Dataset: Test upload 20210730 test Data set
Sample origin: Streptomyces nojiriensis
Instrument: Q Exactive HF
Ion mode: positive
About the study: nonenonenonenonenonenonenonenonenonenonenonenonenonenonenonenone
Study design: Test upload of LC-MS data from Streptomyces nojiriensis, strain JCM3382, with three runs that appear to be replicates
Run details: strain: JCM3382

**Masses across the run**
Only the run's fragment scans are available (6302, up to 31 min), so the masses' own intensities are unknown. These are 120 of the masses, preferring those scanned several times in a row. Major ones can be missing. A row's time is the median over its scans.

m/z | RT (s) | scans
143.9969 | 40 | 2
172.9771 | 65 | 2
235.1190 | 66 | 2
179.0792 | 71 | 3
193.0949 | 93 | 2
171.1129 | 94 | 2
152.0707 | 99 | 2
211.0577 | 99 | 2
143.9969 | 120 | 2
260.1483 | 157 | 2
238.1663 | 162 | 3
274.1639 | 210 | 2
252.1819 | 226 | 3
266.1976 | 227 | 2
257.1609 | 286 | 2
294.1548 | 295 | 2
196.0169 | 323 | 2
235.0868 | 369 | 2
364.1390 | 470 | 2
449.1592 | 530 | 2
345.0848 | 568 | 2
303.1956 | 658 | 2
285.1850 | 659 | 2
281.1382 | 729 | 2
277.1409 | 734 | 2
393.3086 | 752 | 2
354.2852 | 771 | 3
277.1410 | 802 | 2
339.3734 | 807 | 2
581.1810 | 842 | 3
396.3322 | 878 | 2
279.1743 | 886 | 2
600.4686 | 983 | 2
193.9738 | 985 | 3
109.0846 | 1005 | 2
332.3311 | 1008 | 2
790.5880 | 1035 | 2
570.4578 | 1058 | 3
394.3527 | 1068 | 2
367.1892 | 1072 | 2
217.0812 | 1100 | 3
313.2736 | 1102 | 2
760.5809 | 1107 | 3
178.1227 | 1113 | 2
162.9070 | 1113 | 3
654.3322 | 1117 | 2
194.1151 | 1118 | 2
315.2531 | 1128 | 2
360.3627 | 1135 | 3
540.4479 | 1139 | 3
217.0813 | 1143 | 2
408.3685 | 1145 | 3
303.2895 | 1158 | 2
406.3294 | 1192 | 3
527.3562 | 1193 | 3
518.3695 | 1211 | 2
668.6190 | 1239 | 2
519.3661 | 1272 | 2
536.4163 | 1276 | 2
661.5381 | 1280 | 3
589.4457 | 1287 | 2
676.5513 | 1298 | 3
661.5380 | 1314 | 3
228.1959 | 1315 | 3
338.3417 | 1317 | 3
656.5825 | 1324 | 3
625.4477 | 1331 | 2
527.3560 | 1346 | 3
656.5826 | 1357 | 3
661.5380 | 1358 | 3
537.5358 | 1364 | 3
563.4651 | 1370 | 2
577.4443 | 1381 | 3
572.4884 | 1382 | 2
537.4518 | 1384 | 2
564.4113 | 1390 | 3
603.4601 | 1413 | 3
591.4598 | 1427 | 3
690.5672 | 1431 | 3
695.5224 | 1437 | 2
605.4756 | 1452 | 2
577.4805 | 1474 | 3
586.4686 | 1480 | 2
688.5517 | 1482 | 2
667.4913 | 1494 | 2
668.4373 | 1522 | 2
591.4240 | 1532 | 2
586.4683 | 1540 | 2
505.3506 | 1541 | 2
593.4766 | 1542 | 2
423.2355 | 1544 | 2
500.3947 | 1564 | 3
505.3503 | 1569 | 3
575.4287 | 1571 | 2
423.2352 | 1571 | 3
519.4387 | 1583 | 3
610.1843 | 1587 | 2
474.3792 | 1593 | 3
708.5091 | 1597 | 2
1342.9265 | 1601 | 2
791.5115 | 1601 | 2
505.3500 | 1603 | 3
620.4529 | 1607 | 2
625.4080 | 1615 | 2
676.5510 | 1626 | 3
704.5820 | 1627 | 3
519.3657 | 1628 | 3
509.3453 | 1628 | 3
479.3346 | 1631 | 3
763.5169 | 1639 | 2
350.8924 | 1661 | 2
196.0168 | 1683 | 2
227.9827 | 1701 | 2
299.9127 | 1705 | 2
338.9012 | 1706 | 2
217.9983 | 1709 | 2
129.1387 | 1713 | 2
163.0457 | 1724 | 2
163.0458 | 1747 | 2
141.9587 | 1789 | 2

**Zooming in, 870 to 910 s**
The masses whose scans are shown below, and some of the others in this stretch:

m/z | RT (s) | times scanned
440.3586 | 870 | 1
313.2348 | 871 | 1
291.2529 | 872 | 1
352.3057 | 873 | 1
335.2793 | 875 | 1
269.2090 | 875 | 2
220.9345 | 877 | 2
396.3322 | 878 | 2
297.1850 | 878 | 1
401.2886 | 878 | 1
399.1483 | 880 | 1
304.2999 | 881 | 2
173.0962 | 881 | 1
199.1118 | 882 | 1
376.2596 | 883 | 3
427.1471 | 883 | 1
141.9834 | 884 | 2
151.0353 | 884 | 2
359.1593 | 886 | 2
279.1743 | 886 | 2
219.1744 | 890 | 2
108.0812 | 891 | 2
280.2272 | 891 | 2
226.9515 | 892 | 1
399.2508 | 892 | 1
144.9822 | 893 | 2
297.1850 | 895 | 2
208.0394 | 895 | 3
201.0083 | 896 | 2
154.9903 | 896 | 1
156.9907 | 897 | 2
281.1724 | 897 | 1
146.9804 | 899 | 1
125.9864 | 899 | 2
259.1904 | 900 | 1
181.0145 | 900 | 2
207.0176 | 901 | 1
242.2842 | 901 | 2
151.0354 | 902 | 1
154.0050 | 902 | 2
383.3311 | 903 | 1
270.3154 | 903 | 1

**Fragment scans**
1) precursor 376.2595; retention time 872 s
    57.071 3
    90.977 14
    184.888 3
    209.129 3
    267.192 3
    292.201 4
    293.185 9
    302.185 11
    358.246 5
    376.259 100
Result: Best ion formula, uncertain: C21H34N3O3+. This spectrum alone may not be enough to confirm it.

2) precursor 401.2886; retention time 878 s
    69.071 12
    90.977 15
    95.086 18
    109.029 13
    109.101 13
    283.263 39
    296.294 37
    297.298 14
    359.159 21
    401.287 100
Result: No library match. No formula scored well. Low-mass fragments fit 109.101 C8H13+, 109.029 C6H5O2+, 95.086 C7H11+.

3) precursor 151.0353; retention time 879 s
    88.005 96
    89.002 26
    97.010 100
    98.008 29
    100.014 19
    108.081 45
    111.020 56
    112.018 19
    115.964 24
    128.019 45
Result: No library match. No formula scored well.

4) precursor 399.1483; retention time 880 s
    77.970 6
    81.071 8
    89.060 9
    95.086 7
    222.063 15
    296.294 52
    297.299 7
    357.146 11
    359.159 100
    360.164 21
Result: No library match. No formula scored well. Low-mass fragments fit 95.086 C7H11+, 89.060 C4H9O2+.

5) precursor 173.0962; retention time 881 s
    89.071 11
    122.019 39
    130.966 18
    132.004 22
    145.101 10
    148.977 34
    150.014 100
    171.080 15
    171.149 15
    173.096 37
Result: Best ion formula, uncertain: C12H13O+. This spectrum alone may not be enough to confirm it. Much of the strong signal is not assigned to this ion.

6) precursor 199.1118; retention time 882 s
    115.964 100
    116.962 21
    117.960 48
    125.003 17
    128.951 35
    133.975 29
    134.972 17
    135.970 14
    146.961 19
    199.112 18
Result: Best ion formula, uncertain: C14H15O+. This spectrum alone may not be enough to confirm it. Much of the strong signal is not assigned to this ion.

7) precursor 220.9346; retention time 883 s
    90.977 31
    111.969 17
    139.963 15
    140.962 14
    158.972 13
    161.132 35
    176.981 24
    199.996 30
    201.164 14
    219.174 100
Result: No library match. No formula scored well.

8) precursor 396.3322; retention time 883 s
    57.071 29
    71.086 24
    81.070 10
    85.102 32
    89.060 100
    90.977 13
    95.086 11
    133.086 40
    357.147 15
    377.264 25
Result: Likely formula C20H42O6 ([M+NH4]+, ion C20H46NO6+). Confidence 0.95. Likely class: Organooxygen compounds.
Assigned peaks: 57.071 C4H9+; 71.086 C5H11+; 81.070 C6H9+; 85.102 C6H13+; 89.060 C4H9O2+; 95.086 C7H11+; 133.086 C6H13O3+
Chance of each structure for C20H42O6 [M+NH4]+: 2-[2-[2-[2-(2-decoxyethoxy)ethoxy]ethoxy]ethoxy]ethanol, CCCCCCCCCCOCCOCCOCCOCCOCCO 0.28; CCCCCCC(C)CCOCCOCCOCCOCCOCCO 0.04; CCCCCCCC(C)COCCOCCOCCOCCOCCO 0.04; none of these 0.64

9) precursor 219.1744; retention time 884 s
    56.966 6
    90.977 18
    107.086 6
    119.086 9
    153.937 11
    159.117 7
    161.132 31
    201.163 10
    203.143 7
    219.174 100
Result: The ion is C15H23O+. Confidence 0.97.
Assigned peaks: 107.086 C8H11+ (loss of C7H12O); 119.086 C9H11+ (loss of C6H12O); 159.117 C12H15+ (loss of C3H8O); 161.132 C12H17+ (loss of C3H6O); 201.163 C15H21+ (loss of H2O); 203.143 C14H19O+ (loss of CH4); 219.174 C15H23O+ precursor

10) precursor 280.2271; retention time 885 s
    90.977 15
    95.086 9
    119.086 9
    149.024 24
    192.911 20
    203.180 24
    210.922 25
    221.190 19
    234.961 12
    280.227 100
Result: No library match. No formula scored well. Low-mass fragments fit 119.086 C9H11+, 95.086 C7H11+.

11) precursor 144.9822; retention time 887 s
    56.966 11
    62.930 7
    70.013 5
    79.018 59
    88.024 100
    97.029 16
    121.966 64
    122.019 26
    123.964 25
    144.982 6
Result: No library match. No formula scored well.

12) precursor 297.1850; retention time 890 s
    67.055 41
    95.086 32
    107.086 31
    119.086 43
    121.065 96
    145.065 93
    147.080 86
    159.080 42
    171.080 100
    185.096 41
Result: The ion is C20H25O2+. Confidence 1.00. Likely class: Steroids and steroid derivatives.
Assigned peaks: 67.055 C5H7+; 95.086 C7H11+; 107.086 C8H11+ (loss of C12H14O2); 119.086 C9H11+ (loss of C11H14O2); 121.065 C8H9O+ (loss of C12H16O); 145.065 C10H9O+ (loss of C10H16O); 147.080 C10H11O+ (loss of C10H14O); 159.080 C11H11O+ (loss of C9H14O); 171.080 C12H11O+ (loss of C8H14O); 185.096 C13H13O+ (loss of C7H12O)

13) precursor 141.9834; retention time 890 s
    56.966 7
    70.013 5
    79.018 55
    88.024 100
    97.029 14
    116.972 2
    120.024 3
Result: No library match. No formula scored well. Low-mass fragments fit 79.018 C5H3O+.

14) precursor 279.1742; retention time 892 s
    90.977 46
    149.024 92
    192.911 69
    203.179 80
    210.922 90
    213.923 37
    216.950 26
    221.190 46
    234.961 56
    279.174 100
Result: Best ion formula, uncertain: C20H23O+. This ion alone may not settle the call. Much of the strong signal is not assigned to this ion.

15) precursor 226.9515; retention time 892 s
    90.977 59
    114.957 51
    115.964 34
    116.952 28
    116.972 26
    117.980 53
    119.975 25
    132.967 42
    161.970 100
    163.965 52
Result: Likely salt cluster ion. Confidence 0.80.

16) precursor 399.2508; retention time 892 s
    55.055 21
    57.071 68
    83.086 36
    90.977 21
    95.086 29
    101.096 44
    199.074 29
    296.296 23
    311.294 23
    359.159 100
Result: Best ion formula, uncertain: C18H40O7P+. Confidence 0.90.
Assigned peaks: 55.055 C4H7+; 57.071 C4H9+; 83.086 C6H11+; 95.086 C7H11+; 101.096 C6H13O+; 199.074 C6H16O5P+

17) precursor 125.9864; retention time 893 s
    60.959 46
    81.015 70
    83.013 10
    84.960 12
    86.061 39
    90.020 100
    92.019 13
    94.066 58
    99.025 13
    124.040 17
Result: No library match. No formula scored well.

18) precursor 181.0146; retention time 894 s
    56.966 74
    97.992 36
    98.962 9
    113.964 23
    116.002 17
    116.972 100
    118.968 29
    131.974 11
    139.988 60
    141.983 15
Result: Likely inorganic or metal-containing ion. Confidence 0.80.

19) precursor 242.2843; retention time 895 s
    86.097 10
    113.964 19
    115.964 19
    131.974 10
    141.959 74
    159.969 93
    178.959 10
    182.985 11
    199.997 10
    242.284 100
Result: Likely inorganic or metal-containing ion. Confidence 0.80.

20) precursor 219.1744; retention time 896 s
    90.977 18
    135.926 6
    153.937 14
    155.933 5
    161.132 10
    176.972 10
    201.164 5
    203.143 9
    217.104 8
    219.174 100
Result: The ion is C15H23O+.

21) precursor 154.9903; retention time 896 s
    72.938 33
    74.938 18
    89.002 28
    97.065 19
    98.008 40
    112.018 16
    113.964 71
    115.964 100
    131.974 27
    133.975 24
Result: Likely inorganic or metal-containing ion. Confidence 0.80.

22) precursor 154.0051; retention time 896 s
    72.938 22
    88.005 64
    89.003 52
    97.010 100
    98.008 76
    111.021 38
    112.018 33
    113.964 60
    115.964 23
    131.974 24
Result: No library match. No formula scored well.

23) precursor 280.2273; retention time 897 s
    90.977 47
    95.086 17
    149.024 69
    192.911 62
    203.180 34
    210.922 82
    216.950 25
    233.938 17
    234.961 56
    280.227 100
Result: Best ion formula, uncertain: C17H30NO2+. This spectrum alone may not be enough to confirm it. Much of the strong signal is not assigned to this ion.

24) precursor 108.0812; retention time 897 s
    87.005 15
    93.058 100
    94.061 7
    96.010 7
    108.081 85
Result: [M+H]+ of C7H9N; best candidate, uncertain: N-Methylaniline, CNc1ccccc1. Confidence 0.58. Likely class: Organonitrogen compounds.
Assigned peaks: 93.058 C6H7N+•; 108.081 C7H10N+ precursor
Chance of each structure for C7H9N [M+H]+: N-Methylaniline, CNc1ccccc1 0.58; none of these 0.42

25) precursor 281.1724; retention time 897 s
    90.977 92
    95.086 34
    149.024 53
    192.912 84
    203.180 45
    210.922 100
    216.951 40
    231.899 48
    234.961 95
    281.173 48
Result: The ion is C14H26NaO4+. This ion alone may not settle the call. Much of the strong signal is not assigned to this ion.

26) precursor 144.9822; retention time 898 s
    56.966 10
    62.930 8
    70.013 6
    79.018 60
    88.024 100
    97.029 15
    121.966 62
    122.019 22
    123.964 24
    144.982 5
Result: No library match. No formula scored well.

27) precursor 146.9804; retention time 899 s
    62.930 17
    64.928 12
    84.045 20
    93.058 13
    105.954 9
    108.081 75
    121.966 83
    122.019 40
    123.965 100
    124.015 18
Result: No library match. No formula scored well.

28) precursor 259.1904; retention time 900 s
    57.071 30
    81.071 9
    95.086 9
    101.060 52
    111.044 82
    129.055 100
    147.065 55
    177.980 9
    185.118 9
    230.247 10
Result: Likely Mono(2-ethylhexyl) adipate, CCCCC(CC)COC(=O)CCCCC(=O)O or a close isomer (C14H26O4, [M+H]+). Confidence 0.80. Likely class: Fatty Acyls.
Assigned peaks: 57.071 C4H9+; 81.071 C6H9+ (loss of C8H18O4); 95.086 C7H11+ (loss of C7H16O4); 101.060 C5H9O2+ (loss of C9H18O2); 111.044 C6H7O2+; 129.055 C6H9O3+ (loss of C8H18O); 147.065 C6H11O4+ (loss of C8H16); 185.118 C10H17O3+ (loss of C4H10O)
Chance of each structure for C14H26O4 [M+H]+: Mono(2-ethylhexyl) adipate, CCCCC(CC)COC(=O)CCCCC(=O)O 0.39; Diisobutyl adipate, CC(C)COC(=O)CCCCC(=O)OCC(C)C 0.04; none of these 0.57

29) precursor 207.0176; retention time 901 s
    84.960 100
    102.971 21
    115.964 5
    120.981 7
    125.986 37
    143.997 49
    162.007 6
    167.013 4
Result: Likely inorganic or metal-containing ion. Confidence 0.80.

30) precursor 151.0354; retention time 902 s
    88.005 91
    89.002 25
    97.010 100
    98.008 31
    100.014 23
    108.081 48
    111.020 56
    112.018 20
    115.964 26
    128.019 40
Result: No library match. No formula scored well.

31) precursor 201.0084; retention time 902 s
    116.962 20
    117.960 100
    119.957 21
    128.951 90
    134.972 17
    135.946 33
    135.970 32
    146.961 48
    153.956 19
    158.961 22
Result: Likely inorganic or metal-containing ion. Confidence 0.80.

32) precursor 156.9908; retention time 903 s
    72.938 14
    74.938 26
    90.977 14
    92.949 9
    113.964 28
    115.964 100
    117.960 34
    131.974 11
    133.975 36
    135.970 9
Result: Likely inorganic or metal-containing ion. Confidence 0.80.

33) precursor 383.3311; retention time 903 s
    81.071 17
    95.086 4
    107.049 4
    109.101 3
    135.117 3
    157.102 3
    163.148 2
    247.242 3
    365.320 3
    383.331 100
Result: Tentatively 3,5-cholestadien-7-one, CC(C)CCCC(C)C1CCC2C3C(=O)C=C4C=CCCC4(C)C3CCC12C or a related isomer (C27H42O, [M+H]+). Confidence 0.51. Likely class: Steroids and steroid derivatives.
Assigned peaks: 81.071 C6H9+; 95.086 C7H11+; 107.049 C7H7O+; 109.101 C8H13+; 135.117 C10H15+; 157.102 C12H13+; 163.148 C12H19+; 247.242 C18H31+ (loss of C9H12O); 383.331 C27H43O+ precursor
Chance of each structure for C27H42O [M+H]+: 3,5-cholestadien-7-one, CC(C)CCCC(C)C1CCC2C3C(=O)C=C4C=CCCC4(C)C3CCC12C 0.23; CC(C)CCCC(C)C1CCC2C3=CC=C4CC(=O)CCC4(C)C3CCC21C 0.20; CC(C)CCCC(C)C1CCC2C3=CC(=O)C4CC=CCC4(C)C3CCC21C 0.06; none of these 0.51

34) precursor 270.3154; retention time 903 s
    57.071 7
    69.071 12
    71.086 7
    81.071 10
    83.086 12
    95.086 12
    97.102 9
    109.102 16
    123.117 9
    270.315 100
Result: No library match. No formula scored well. Low-mass fragments fit 71.086 C5H11+.

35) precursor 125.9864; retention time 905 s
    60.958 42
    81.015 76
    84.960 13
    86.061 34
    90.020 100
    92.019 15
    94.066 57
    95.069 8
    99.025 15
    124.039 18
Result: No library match. No formula scored well.

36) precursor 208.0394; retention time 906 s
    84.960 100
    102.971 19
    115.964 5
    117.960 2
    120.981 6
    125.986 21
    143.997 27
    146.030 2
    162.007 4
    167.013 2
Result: Probably not a sample metabolite as such: calcium adduct ion, CaC7H10N3O2+. Confidence 0.80.

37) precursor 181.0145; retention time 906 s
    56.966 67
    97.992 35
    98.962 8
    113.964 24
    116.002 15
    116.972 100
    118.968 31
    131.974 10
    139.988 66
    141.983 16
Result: Likely inorganic or metal-containing ion. Confidence 0.80.

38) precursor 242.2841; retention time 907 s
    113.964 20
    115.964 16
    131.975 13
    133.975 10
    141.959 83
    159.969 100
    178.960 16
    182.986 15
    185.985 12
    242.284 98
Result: Likely inorganic or metal-containing ion. Confidence 0.80.

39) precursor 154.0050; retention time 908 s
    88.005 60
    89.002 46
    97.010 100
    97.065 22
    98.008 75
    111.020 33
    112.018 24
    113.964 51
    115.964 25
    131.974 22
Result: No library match. No formula scored well.

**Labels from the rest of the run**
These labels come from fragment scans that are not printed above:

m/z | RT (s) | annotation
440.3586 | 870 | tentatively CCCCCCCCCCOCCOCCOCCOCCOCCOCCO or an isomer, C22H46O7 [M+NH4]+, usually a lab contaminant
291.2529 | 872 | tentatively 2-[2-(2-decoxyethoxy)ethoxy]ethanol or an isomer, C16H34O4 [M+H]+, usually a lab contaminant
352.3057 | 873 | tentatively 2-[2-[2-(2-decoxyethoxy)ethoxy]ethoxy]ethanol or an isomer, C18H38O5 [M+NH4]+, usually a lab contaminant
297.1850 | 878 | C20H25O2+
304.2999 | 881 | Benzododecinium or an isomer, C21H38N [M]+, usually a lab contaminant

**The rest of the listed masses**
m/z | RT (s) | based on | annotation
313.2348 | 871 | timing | probably [M+Na]+ of the molecule that gives 291.2529 (tentatively 2-[2-(2-decoxyethoxy)ethoxy]ethanol or an isomer), usually a lab contaminant
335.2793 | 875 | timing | probably [M+H]+ of the molecule that gives 352.3057 (C18H38O5), usually a lab contaminant
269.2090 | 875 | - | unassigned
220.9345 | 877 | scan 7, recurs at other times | unassigned (perhaps background, or a peak's tail)
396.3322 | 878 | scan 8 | probably C20H42O6 [M+NH4]+
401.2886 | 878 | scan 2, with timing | probably [M+Na]+ of the molecule that gives 396.3322 (C20H42O6)
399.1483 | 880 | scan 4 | unassigned
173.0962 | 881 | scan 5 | tentatively C12H13O+ (the spectrum may be mixed)
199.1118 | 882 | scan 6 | tentatively C14H15O+ (the spectrum may be mixed)
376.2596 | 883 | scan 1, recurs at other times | tentatively C21H34N3O3+ (perhaps background, or a peak's tail)
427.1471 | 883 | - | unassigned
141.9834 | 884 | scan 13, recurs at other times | unassigned (perhaps background, or a peak's tail)
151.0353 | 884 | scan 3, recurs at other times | unassigned (perhaps background, or a peak's tail)
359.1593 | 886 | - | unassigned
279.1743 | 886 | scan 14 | tentatively C20H23O+ (the spectrum may be mixed)
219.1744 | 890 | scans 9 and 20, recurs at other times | C15H23O+ (perhaps background, or a peak's tail)
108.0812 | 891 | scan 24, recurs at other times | tentatively N-Methylaniline, C7H9N [M+H]+ (perhaps background, or a peak's tail)
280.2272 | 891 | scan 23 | tentatively C17H30NO2+ (the spectrum may be mixed)
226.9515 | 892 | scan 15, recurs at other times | probably a salt cluster ion (perhaps background, or a peak's tail)
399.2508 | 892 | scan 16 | tentatively C18H40O7P+
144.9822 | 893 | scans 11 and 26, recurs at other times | unassigned (perhaps background, or a peak's tail)
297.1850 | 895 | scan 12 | C20H25O2+
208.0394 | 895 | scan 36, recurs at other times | probably a calcium adduct ion (perhaps background, or a peak's tail)
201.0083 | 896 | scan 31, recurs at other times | probably an inorganic or metal-containing ion (perhaps background, or a peak's tail)
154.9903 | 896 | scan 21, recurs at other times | probably an inorganic or metal-containing ion (perhaps background, or a peak's tail)
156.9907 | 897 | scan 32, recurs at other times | probably an inorganic or metal-containing ion (perhaps background, or a peak's tail)
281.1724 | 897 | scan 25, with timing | probably [M+Na]+ of the molecule that gives 259.1904 (likely Mono(2-ethylhexyl) adipate or an isomer), usually a lab contaminant
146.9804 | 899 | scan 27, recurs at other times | unassigned (perhaps background, or a peak's tail)
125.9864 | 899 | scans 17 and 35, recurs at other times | unassigned (perhaps background, or a peak's tail)
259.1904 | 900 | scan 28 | likely Mono(2-ethylhexyl) adipate or an isomer, C14H26O4 [M+H]+, usually a lab contaminant
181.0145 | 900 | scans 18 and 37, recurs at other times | probably an inorganic or metal-containing ion (perhaps background, or a peak's tail)
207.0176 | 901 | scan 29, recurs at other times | probably an inorganic or metal-containing ion (perhaps background, or a peak's tail)
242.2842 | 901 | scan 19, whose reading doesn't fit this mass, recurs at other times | unassigned (perhaps background, or a peak's tail)
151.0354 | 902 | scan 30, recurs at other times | unassigned (perhaps background, or a peak's tail)
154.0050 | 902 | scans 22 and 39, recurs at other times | unassigned (perhaps background, or a peak's tail)
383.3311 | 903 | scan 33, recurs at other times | tentatively 3,5-cholestadien-7-one or an isomer, C27H42O [M+H]+ (perhaps background, or a peak's tail)
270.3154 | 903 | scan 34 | unassigned

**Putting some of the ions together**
- At 872 s, 2 masses probably come from one molecule, tentatively 2-[2-(2-decoxyethoxy)ethoxy]ethanol or an isomer (C16H34O4), usually a lab contaminant: 291.2529 [M+H]+ and 313.2348 [M+Na]+.
- At 873 s, 2 masses probably come from one molecule, tentatively 2-[2-[2-(2-decoxyethoxy)ethoxy]ethoxy]ethanol or an isomer (C18H38O5), usually a lab contaminant: 352.3057 [M+NH4]+ and 335.2793 [M+H]+.
- At 878 s, 2 masses probably come from one molecule, C20H42O6: 396.3322 [M+NH4]+ and 401.2886 [M+Na]+.
- At 900 s, 2 masses probably come from one molecule, likely Mono(2-ethylhexyl) adipate or an isomer (C14H26O4), usually a lab contaminant: 259.1904 [M+H]+ and 281.1724 [M+Na]+.